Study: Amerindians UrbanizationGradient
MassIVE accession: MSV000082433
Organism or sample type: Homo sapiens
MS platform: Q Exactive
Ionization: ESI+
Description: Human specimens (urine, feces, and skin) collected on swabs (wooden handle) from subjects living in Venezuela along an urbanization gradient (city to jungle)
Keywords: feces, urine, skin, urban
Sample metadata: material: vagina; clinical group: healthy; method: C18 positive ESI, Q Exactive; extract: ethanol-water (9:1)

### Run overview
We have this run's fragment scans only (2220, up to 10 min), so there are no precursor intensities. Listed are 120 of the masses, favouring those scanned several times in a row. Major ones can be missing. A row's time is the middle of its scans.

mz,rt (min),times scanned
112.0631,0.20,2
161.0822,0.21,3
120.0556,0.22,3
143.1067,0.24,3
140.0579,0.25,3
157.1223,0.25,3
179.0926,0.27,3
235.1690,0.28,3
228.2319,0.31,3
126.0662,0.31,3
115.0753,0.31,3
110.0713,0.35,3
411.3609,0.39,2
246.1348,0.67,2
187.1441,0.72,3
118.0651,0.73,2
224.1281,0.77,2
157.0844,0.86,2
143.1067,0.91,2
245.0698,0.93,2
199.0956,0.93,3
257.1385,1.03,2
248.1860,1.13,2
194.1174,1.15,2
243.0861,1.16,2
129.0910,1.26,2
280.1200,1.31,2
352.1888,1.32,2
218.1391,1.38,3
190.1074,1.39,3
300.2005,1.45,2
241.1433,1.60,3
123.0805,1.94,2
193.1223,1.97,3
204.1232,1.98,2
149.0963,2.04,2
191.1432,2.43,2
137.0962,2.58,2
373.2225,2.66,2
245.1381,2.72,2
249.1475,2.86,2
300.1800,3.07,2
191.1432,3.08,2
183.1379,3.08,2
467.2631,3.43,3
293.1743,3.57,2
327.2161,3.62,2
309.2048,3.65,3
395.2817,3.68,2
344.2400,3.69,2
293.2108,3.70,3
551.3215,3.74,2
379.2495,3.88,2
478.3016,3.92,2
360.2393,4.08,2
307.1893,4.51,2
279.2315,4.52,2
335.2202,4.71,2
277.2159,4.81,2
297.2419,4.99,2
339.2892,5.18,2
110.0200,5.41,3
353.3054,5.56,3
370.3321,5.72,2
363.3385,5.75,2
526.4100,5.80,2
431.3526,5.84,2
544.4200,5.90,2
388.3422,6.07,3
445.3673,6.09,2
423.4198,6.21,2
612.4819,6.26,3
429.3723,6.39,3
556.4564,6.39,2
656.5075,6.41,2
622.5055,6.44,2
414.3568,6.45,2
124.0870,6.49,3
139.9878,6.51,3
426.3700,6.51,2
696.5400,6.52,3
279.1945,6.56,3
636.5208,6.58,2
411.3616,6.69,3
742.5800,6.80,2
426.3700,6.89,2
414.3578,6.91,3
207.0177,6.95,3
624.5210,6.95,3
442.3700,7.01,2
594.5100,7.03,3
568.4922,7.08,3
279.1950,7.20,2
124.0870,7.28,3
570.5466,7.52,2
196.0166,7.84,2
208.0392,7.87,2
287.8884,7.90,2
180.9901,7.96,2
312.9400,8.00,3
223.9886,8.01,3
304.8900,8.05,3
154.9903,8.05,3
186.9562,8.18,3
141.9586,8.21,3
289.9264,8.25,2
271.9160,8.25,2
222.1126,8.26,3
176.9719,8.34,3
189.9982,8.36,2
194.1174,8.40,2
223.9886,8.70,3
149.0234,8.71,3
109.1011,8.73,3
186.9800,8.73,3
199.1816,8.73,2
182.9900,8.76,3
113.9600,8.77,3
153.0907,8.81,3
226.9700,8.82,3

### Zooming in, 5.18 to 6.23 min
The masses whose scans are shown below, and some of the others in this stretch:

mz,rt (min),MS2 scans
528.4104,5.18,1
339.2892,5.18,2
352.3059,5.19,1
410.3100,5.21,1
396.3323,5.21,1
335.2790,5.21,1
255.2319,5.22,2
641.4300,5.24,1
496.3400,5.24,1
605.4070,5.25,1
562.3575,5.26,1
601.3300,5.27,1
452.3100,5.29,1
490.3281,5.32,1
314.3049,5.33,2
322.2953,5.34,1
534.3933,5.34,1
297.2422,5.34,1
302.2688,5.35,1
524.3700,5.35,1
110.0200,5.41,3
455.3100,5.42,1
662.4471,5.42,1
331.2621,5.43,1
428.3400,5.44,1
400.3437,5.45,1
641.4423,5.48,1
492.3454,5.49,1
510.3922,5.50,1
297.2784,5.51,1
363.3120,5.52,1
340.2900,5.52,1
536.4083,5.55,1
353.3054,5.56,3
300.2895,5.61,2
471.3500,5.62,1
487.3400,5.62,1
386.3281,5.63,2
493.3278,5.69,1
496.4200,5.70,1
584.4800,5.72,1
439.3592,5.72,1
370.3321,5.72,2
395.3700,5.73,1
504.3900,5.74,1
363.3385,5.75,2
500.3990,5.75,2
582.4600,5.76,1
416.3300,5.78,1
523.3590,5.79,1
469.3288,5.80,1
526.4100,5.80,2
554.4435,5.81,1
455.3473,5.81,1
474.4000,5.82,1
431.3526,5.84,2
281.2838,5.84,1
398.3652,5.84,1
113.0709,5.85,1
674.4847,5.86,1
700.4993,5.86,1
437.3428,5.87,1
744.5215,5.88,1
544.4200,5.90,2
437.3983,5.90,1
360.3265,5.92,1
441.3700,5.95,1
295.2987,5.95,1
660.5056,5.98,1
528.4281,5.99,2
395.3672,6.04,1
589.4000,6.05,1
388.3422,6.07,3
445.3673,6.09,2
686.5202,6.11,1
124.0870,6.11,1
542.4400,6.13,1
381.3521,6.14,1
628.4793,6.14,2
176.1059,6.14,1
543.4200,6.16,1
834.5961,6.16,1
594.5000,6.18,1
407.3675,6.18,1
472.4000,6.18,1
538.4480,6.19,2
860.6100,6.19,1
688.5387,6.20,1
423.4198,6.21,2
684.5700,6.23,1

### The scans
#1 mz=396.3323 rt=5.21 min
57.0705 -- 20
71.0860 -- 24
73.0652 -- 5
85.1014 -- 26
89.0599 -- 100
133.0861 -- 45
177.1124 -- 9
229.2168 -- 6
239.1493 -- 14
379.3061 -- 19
Tentatively 2-[2-[2-[2-(2-decoxyethoxy)ethoxy]ethoxy]ethoxy]ethanol, CCCCCCCCCCOCCOCCOCCOCCOCCO or a related isomer (C20H42O6, [M+NH4]+). Class: Organooxygen compounds.
Fragment ions:
- 379.3061 = C20H43O6+
- 239.1493 = C10H23O6+
- 177.1124 = C8H17O4+
- 89.0599 = C4H9O2+
- 85.1014 = C6H13+
- 73.0652 = C4H9O+
- 71.0860 = C5H11+
- 57.0705 = C4H9+

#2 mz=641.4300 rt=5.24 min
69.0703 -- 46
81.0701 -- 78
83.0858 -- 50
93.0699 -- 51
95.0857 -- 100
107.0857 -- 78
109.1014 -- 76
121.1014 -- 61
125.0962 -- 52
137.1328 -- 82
Fragments with one fitting formula: 137.1328 C10H17+, 109.1014 C8H13+, 107.0857 C8H11+, 95.0857 C7H11+, 93.0699 C7H9+, 83.0858 C6H11+, 81.0701 C6H9+, 69.0703 C5H9+.

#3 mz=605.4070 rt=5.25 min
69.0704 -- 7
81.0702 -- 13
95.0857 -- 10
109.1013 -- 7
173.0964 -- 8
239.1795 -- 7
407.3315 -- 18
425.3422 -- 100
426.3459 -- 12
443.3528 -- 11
Ion formula probably C35H57O8+.
Fragment ions:
- 443.3528 = C29H47O3+
- 425.3422 = C29H45O2+
- 407.3315 = C29H43O+
- 239.1795 = C18H23+
- 173.0964 = C12H13O+
- 109.1013 = C8H13+
- 95.0857 = C7H11+
- 81.0702 = C6H9+
- 69.0704 = C5H9+

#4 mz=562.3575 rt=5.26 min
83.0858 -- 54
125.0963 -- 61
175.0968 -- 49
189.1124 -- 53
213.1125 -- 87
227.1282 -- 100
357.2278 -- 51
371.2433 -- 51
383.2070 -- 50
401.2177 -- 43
Ion formula probably C28H52NO10+.
Fragment ions:
- 401.2177 = C20H33O8+
- 371.2433 = C20H35O6+
- 357.2278 = C19H33O6+
- 227.1282 = C12H19O4+
- 213.1125 = C11H17O4+
- 189.1124 = C9H17O4+
- 175.0968 = C8H15O4+
- 83.0858 = C6H11+

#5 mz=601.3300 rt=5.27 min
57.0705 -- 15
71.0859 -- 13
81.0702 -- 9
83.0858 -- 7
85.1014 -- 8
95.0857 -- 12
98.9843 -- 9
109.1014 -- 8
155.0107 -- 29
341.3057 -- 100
Fragments with one fitting formula: 109.1014 C8H13+, 95.0857 C7H11+, 85.1014 C6H13+, 83.0858 C6H11+, 81.0702 C6H9+, 71.0859 C5H11+, 57.0705 C4H9+.

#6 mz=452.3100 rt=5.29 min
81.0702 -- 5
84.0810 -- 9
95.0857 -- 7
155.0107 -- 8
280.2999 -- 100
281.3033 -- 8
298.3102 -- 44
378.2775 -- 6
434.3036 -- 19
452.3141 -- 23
Fragments with one fitting formula: 95.0857 C7H11+, 84.0810 C5H10N+, 81.0702 C6H9+.

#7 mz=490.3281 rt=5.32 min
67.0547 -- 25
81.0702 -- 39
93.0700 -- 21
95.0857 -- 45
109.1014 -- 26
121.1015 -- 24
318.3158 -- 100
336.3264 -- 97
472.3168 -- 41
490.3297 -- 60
Tentatively the lipid LPE O-20:3 (C25H48NO6P, [M+H]+).
Fragment ions:
- 490.3297 = C25H49NO6P+ precursor
- 336.3264 = C22H42NO+
- 318.3158 = C22H40N+
- 109.1014 = C8H13+
- 95.0857 = C7H11+
- 93.0700 = C7H9+
- 81.0702 = C6H9+
- 67.0547 = C5H7+

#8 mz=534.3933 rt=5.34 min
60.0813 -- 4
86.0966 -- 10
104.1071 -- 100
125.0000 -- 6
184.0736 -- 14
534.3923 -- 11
Probably LPC O-20:2, C28H56NO6P, as [M+H]+.
Fragment ions:
- 534.3923 = C28H57NO6P+ precursor
- 184.0736 = C5H15NO4P+
- 125.0000 = C2H6O4P+
- 104.1071 = C5H14NO+
- 86.0966 = C5H12N+

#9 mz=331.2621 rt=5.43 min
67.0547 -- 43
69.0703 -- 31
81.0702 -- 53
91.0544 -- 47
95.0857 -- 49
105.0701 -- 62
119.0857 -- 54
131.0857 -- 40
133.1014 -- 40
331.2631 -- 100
Likely formula C22H34O2 ([M+H]+, ion C22H35O2+). Class: Fatty Acyls.
Fragment ions:
- 331.2631 = C22H35O2+ precursor
- 131.0857 = C10H11+
- 119.0857 = C9H11+
- 105.0701 = C8H9+
- 95.0857 = C7H11+
- 91.0544 = C7H7+
- 81.0702 = C6H9+
- 69.0703 = C5H9+
- 67.0547 = C5H7+

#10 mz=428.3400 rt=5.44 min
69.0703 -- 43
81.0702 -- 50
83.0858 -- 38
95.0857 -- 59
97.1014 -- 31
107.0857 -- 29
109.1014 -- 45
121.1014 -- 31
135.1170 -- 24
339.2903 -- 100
Ion formula probably C24H46NO5+.
Fragment ions:
- 339.2903 = C21H39O3+
- 135.1170 = C10H15+
- 109.1014 = C8H13+
- 107.0857 = C8H11+
- 97.1014 = C7H13+
- 95.0857 = C7H11+
- 83.0858 = C6H11+
- 81.0702 = C6H9+
- 69.0703 = C5H9+

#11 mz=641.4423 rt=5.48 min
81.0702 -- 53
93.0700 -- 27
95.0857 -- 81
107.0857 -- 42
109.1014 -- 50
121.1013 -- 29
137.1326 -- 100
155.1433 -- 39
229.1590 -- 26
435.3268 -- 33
Ion formula probably C39H61O7+. Another ion of the same compound would help confirm this.
Fragment ions:
- 435.3268 = C30H43O2+
- 229.1590 = C16H21O+
- 155.1433 = C10H19O+
- 137.1326 = C10H17+
- 109.1014 = C8H13+
- 107.0857 = C8H11+
- 95.0857 = C7H11+
- 93.0700 = C7H9+
- 81.0702 = C6H9+

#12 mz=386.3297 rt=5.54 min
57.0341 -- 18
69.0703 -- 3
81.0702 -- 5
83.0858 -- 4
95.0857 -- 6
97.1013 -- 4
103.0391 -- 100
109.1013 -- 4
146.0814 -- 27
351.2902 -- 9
Fragments with one fitting formula: 146.0814 C6H12NO3+, 103.0391 C4H7O3+, 95.0857 C7H11+, 57.0341 C3H5O+.

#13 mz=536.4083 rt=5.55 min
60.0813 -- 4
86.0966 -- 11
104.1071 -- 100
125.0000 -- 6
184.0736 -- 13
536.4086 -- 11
Probably LPC O-20:1, C28H58NO6P, as [M+H]+.
Fragment ions:
- 536.4086 = C28H59NO6P+ precursor
- 184.0736 = C5H15NO4P+
- 125.0000 = C2H6O4P+
- 104.1071 = C5H14NO+
- 86.0966 = C5H12N+

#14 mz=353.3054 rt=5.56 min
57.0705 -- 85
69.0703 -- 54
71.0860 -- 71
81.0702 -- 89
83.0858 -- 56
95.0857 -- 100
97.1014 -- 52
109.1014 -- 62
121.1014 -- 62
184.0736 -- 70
Fragments with one fitting formula: 109.1014 C8H13+, 97.1014 C7H13+, 95.0857 C7H11+, 83.0858 C6H11+, 81.0702 C6H9+, 71.0860 C5H11+, 69.0703 C5H9+, 57.0705 C4H9+.

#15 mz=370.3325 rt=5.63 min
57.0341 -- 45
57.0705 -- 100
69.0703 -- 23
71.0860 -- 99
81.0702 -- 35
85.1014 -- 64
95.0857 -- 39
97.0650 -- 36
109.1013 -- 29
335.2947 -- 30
Likely formula C22H40O3 ([M+NH4]+, ion C22H44NO3+).
Fragment ions:
- 335.2947 = C22H39O2+
- 109.1013 = C8H13+
- 97.0650 = C6H9O+
- 95.0857 = C7H11+
- 85.1014 = C6H13+
- 81.0702 = C6H9+
- 71.0860 = C5H11+
- 69.0703 = C5H9+
- 57.0705 = C4H9+
- 57.0341 = C3H5O+

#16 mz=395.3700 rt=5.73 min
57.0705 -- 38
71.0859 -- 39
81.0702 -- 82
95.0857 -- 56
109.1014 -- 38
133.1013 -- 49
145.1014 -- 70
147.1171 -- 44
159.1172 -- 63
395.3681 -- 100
Likely formula C29H50O2 ([M+H-2H2O]+, ion C29H47+). Class: Steroids and steroid derivatives.
Fragment ions:
- 395.3681 = C29H47+ precursor
- 159.1172 = C12H15+
- 147.1171 = C11H15+
- 145.1014 = C11H13+
- 109.1014 = C8H13+
- 95.0857 = C7H11+
- 81.0702 = C6H9+
- 71.0859 = C5H11+
- 57.0705 = C4H9+

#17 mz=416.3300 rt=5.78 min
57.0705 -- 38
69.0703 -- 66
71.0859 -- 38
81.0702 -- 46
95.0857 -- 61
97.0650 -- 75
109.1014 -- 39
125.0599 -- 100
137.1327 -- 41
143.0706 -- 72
Fragments with one fitting formula: 143.0706 C7H11O3+, 137.1327 C10H17+, 125.0599 C7H9O2+, 109.1014 C8H13+, 97.0650 C6H9O+, 95.0857 C7H11+, 81.0702 C6H9+, 71.0859 C5H11+, 69.0703 C5H9+, 57.0705 C4H9+.

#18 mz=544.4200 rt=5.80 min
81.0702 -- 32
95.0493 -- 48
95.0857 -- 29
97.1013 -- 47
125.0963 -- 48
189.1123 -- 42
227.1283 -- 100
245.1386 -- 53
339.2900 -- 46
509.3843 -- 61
Ion formula probably C30H58NO7+.
Fragment ions:
- 509.3843 = C30H53O6+
- 339.2900 = C21H39O3+
- 245.1386 = C12H21O5+
- 227.1283 = C12H19O4+
- 189.1123 = C9H17O4+
- 97.1013 = C7H13+
- 95.0857 = C7H11+
- 95.0493 = C6H7O+
- 81.0702 = C6H9+

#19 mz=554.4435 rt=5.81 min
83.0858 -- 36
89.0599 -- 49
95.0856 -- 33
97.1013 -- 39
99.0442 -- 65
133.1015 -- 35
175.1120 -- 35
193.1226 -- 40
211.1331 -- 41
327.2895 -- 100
Likely formula C32H56O6 ([M+NH4]+, ion C32H60NO6+). A better scan would help confirm this.
Fragment ions:
- 327.2895 = C20H39O3+
- 211.1331 = C12H19O3+
- 193.1226 = C12H17O2+
- 175.1120 = C12H15O+
- 99.0442 = C5H7O2+
- 97.1013 = C7H13+
- 95.0856 = C7H11+
- 83.0858 = C6H11+

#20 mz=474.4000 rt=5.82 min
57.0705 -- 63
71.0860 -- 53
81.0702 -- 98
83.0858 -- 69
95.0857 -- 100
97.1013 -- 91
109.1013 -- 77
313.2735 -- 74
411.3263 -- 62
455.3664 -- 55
Fragments with one fitting formula: 109.1013 C8H13+, 97.1013 C7H13+, 95.0857 C7H11+, 83.0858 C6H11+, 81.0702 C6H9+, 71.0860 C5H11+, 57.0705 C4H9+.

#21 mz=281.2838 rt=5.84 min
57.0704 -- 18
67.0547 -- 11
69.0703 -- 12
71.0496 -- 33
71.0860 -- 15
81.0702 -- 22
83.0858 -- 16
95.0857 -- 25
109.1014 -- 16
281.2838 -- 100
Ion formula C19H37O+; adduct and structure open.
Fragment ions:
- 281.2838 = C19H37O+ precursor
- 109.1014 = C8H13+
- 95.0857 = C7H11+
- 83.0858 = C6H11+
- 81.0702 = C6H9+
- 71.0860 = C5H11+
- 71.0496 = C4H7O+
- 69.0703 = C5H9+
- 67.0547 = C5H7+
- 57.0704 = C4H9+

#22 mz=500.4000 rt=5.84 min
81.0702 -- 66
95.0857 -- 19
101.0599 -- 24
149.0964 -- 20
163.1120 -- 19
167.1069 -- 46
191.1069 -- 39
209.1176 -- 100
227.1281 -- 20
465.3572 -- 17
Fragments with one fitting formula: 163.1120 C11H15O+, 149.0964 C10H13O+, 101.0599 C5H9O2+, 95.0857 C7H11+, 81.0702 C6H9+.

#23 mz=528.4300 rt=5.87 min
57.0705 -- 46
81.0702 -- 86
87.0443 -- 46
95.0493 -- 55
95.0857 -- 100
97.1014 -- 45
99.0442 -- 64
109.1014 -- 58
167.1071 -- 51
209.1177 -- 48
Fragments with one fitting formula: 109.1014 C8H13+, 99.0442 C5H7O2+, 97.1014 C7H13+, 95.0857 C7H11+, 95.0493 C6H7O+, 87.0443 C4H7O2+, 81.0702 C6H9+, 57.0705 C4H9+.

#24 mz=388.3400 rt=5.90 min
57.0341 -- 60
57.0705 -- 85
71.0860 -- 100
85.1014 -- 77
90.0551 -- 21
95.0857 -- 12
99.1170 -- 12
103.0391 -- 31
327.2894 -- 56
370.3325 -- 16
Likely formula C22H45NO4 ([M+H]+, ion C22H46NO4+).
Fragment ions:
- 370.3325 = C22H44NO3+
- 327.2894 = C20H39O3+
- 103.0391 = C4H7O3+
- 99.1170 = C7H15+
- 95.0857 = C7H11+
- 90.0551 = C3H8NO2+
- 85.1014 = C6H13+
- 71.0860 = C5H11+
- 57.0705 = C4H9+
- 57.0341 = C3H5O+

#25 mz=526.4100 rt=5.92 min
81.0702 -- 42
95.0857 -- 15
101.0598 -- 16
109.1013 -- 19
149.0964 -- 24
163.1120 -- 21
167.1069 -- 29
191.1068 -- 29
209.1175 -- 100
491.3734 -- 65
Ion formula probably C30H56NO6+.
Fragment ions:
- 491.3734 = C30H51O5+
- 209.1175 = C12H17O3+
- 191.1068 = C12H15O2+
- 167.1069 = C10H15O2+
- 163.1120 = C11H15O+
- 149.0964 = C10H13O+
- 109.1013 = C8H13+
- 101.0598 = C5H9O2+
- 95.0857 = C7H11+
- 81.0702 = C6H9+

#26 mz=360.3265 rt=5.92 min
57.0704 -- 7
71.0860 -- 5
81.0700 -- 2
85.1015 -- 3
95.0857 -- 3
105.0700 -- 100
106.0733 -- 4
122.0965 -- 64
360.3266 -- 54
Likely formula C24H41NO ([M+H]+, ion C24H42NO+). Class: Fatty Acyls.
Fragment ions:
- 360.3266 = C24H42NO+ precursor
- 122.0965 = C8H12N+
- 105.0700 = C8H9+
- 71.0860 = C5H11+
- 57.0704 = C4H9+

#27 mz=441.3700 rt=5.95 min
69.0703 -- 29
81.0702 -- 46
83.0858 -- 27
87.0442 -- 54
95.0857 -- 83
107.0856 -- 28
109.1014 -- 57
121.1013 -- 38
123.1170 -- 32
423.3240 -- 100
Likely formula C30H48O2 ([M+H]+, ion C30H49O2+). Class: Prenol lipids.
Candidates for C30H48O2 [M+H]+, with the chance of each:
- allobetulone, CC1(C)CCC23CCC4(C)C(CCC5C6(C)CCC(=O)C(C)(C)C6CCC54C)C2C1OC3: 8%
- Canophyllal, CC1C(=O)CCC2C1(C)CCC1C2(C)CCC2(C)C3CC(C)(C)CCC3(C=O)CCC12C: 6%
- other: 86%
Fragment ions:
- 123.1170 = C9H15+
- 109.1014 = C8H13+
- 107.0856 = C8H11+
- 95.0857 = C7H11+
- 87.0442 = C4H7O2+
- 83.0858 = C6H11+
- 81.0702 = C6H9+
- 69.0703 = C5H9+

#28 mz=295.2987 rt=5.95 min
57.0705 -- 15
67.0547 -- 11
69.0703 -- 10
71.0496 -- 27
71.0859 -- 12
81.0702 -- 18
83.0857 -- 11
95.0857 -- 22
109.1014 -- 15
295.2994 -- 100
Ion formula probably C20H39O+.
Fragment ions:
- 295.2994 = C20H39O+ precursor
- 109.1014 = C8H13+
- 95.0857 = C7H11+
- 83.0857 = C6H11+
- 81.0702 = C6H9+
- 71.0859 = C5H11+
- 71.0496 = C4H7O+
- 69.0703 = C5H9+
- 67.0547 = C5H7+
- 57.0705 = C4H9+

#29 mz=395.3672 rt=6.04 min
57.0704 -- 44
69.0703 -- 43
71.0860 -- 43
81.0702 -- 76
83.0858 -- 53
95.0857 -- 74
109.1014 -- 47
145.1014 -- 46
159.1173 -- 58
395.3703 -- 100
Ranked ion formulas (unconfirmed): C29H47+, score 0.89. Under C29H47+: assigned ions: 159.1173 C12H15+, 145.1014 C11H13+, 109.1014 C8H13+, 95.0857 C7H11+, 83.0858 C6H11+, 81.0702 C6H9+, 71.0860 C5H11+, 69.0703 C5H9+, 57.0704 C4H9+.

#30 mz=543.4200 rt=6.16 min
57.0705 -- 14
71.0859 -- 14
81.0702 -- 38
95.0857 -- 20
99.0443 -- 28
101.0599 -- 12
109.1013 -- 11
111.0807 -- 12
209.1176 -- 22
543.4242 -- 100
Fragments with one fitting formula: 111.0807 C7H11O+, 109.1013 C8H13+, 101.0599 C5H9O2+, 99.0443 C5H7O2+, 95.0857 C7H11+, 81.0702 C6H9+, 71.0859 C5H11+, 57.0705 C4H9+.

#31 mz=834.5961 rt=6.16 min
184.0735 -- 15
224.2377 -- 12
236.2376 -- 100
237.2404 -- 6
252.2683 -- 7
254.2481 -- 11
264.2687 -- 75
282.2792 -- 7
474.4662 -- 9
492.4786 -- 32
Likely formula C44H83NO13 ([M+H]+, ion C44H84NO13+). Class: Sphingolipids.
Fragment ions:
- 492.4786 = C32H62NO2+
- 474.4662 = C32H60NO+
- 282.2792 = C18H36NO+
- 264.2687 = C18H34N+
- 254.2481 = C16H32NO+
- 252.2683 = C17H34N+
- 236.2376 = C16H30N+
- 224.2377 = C15H30N+

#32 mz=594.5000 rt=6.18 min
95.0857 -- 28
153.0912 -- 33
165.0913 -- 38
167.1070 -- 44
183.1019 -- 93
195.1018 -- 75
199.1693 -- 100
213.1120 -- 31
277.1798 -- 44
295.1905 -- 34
Fragments with one fitting formula: 95.0857 C7H11+.

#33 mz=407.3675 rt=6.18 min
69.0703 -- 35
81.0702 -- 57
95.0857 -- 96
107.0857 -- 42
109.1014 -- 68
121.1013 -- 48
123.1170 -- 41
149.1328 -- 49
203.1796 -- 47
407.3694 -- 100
Ion formula C30H47+; adduct and structure open.
Fragment ions:
- 407.3694 = C30H47+ precursor
- 203.1796 = C15H23+
- 149.1328 = C11H17+
- 123.1170 = C9H15+
- 109.1014 = C8H13+
- 107.0857 = C8H11+
- 95.0857 = C7H11+
- 81.0702 = C6H9+
- 69.0703 = C5H9+

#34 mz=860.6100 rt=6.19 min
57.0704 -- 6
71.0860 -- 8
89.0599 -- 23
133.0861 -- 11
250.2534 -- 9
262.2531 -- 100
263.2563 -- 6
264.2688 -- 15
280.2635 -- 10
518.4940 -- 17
Tentatively the lipid Hex2Cer 34:2;O2 (C46H85NO13, [M+H]+).
Fragment ions:
- 518.4940 = C34H64NO2+
- 280.2635 = C18H34NO+
- 264.2688 = C18H34N+
- 262.2531 = C18H32N+
- 250.2534 = C17H32N+
- 71.0860 = C5H11+
- 57.0704 = C4H9+

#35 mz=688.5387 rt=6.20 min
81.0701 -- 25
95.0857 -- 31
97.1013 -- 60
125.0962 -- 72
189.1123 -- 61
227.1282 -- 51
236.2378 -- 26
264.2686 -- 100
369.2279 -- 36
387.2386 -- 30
Ion formula C38H74NO9+; adduct and structure open.
Fragment ions:
- 387.2386 = C20H35O7+
- 369.2279 = C20H33O6+
- 264.2686 = C18H34N+
- 236.2378 = C16H30N+
- 227.1282 = C12H19O4+
- 189.1123 = C9H17O4+
- 97.1013 = C7H13+
- 95.0857 = C7H11+
- 81.0701 = C6H9+

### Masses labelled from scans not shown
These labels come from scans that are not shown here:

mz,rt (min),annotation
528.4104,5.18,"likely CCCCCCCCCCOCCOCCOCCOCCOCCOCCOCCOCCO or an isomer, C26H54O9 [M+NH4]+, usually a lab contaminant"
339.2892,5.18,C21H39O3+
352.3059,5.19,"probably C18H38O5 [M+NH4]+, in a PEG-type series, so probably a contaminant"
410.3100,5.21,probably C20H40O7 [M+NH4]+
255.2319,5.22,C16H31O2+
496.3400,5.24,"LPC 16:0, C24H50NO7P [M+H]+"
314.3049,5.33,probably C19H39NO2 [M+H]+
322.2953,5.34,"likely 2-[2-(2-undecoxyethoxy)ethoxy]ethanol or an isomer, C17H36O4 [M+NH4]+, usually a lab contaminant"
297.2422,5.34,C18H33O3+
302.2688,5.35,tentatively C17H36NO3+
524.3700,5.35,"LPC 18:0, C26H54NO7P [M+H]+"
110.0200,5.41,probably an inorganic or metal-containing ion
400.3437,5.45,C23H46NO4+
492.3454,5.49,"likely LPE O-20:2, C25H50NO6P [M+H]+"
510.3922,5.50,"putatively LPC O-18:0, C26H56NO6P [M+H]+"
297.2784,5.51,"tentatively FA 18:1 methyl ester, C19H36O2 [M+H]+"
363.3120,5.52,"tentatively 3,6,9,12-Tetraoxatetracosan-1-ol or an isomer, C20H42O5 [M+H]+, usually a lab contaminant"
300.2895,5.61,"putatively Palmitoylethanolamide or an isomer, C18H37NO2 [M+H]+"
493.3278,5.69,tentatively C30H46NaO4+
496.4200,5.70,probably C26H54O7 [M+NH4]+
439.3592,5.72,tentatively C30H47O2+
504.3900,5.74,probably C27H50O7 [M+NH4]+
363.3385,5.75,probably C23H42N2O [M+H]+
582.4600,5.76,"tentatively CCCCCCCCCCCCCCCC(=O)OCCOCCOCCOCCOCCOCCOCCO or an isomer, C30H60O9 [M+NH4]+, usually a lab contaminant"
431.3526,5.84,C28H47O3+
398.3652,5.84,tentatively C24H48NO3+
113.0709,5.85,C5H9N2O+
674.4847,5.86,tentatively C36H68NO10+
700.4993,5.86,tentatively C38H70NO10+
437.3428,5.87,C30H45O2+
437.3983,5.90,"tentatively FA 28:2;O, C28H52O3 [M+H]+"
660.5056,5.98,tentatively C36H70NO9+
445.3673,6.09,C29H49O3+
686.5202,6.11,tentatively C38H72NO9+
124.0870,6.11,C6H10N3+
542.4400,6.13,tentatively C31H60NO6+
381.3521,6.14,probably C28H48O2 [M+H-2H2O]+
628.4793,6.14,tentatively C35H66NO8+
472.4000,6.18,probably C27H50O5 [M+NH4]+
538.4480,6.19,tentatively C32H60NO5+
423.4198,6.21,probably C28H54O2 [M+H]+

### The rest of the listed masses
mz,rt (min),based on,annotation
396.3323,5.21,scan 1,"tentatively 2-[2-[2-[2-(2-decoxyethoxy)ethoxy]ethoxy]ethoxy]ethanol or an isomer, C20H42O6 [M+NH4]+, usually a lab contaminant"
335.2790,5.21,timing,"probably [M+H]+ of the molecule that gives 352.3059 (C18H38O5), in a PEG-type series, so probably a contaminant"
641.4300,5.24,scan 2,not assigned
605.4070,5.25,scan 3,tentatively C35H57O8+
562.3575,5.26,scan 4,tentatively C28H52NO10+
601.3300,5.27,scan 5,not assigned
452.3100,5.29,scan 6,not assigned
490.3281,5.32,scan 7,"tentatively LPE O-20:3, C25H48NO6P [M+H]+"
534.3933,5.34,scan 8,"likely LPC O-20:2, C28H56NO6P [M+H]+"
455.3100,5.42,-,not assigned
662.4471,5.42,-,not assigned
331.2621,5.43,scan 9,probably C22H34O2 [M+H]+
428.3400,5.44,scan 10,tentatively C24H46NO5+
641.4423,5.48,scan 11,tentatively C39H61O7+
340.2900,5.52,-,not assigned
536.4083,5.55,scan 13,"likely LPC O-20:1, C28H58NO6P [M+H]+"
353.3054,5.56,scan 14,not assigned
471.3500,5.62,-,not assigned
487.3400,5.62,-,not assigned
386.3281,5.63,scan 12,not assigned
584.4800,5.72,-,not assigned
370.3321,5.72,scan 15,probably C22H40O3 [M+NH4]+
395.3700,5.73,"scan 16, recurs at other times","probably C29H50O2 [M+H-2H2O]+ (perhaps background, or a peak's tail)"
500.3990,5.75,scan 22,not assigned
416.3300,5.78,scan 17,not assigned
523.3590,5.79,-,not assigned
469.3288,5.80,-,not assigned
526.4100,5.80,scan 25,tentatively C30H56NO6+
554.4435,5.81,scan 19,probably C32H56O6 [M+NH4]+
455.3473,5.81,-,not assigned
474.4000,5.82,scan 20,not assigned
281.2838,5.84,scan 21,C19H37O+
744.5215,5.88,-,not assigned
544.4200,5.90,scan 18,tentatively C30H58NO7+
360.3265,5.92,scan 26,probably C24H41NO [M+H]+
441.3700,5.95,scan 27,probably C30H48O2 [M+H]+
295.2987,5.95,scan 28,tentatively C20H39O+
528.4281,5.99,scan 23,not assigned
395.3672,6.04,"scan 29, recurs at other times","not assigned (perhaps background, or a peak's tail)"
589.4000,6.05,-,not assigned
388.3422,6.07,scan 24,probably C22H45NO4 [M+H]+
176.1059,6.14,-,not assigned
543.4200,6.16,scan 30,not assigned
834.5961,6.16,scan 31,probably C44H83NO13 [M+H]+
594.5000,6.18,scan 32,not assigned
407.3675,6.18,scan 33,C30H47+
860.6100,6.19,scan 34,"tentatively Hex2Cer 34:2;O2, C46H85NO13 [M+H]+"
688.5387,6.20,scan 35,C38H74NO9+
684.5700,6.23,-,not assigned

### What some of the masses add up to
- At 5.19 min, 2 masses probably come from one molecule, C18H38O5, in a PEG-type series, so probably a contaminant: 352.3059 [M+NH4]+ and 335.2790 [M+H]+.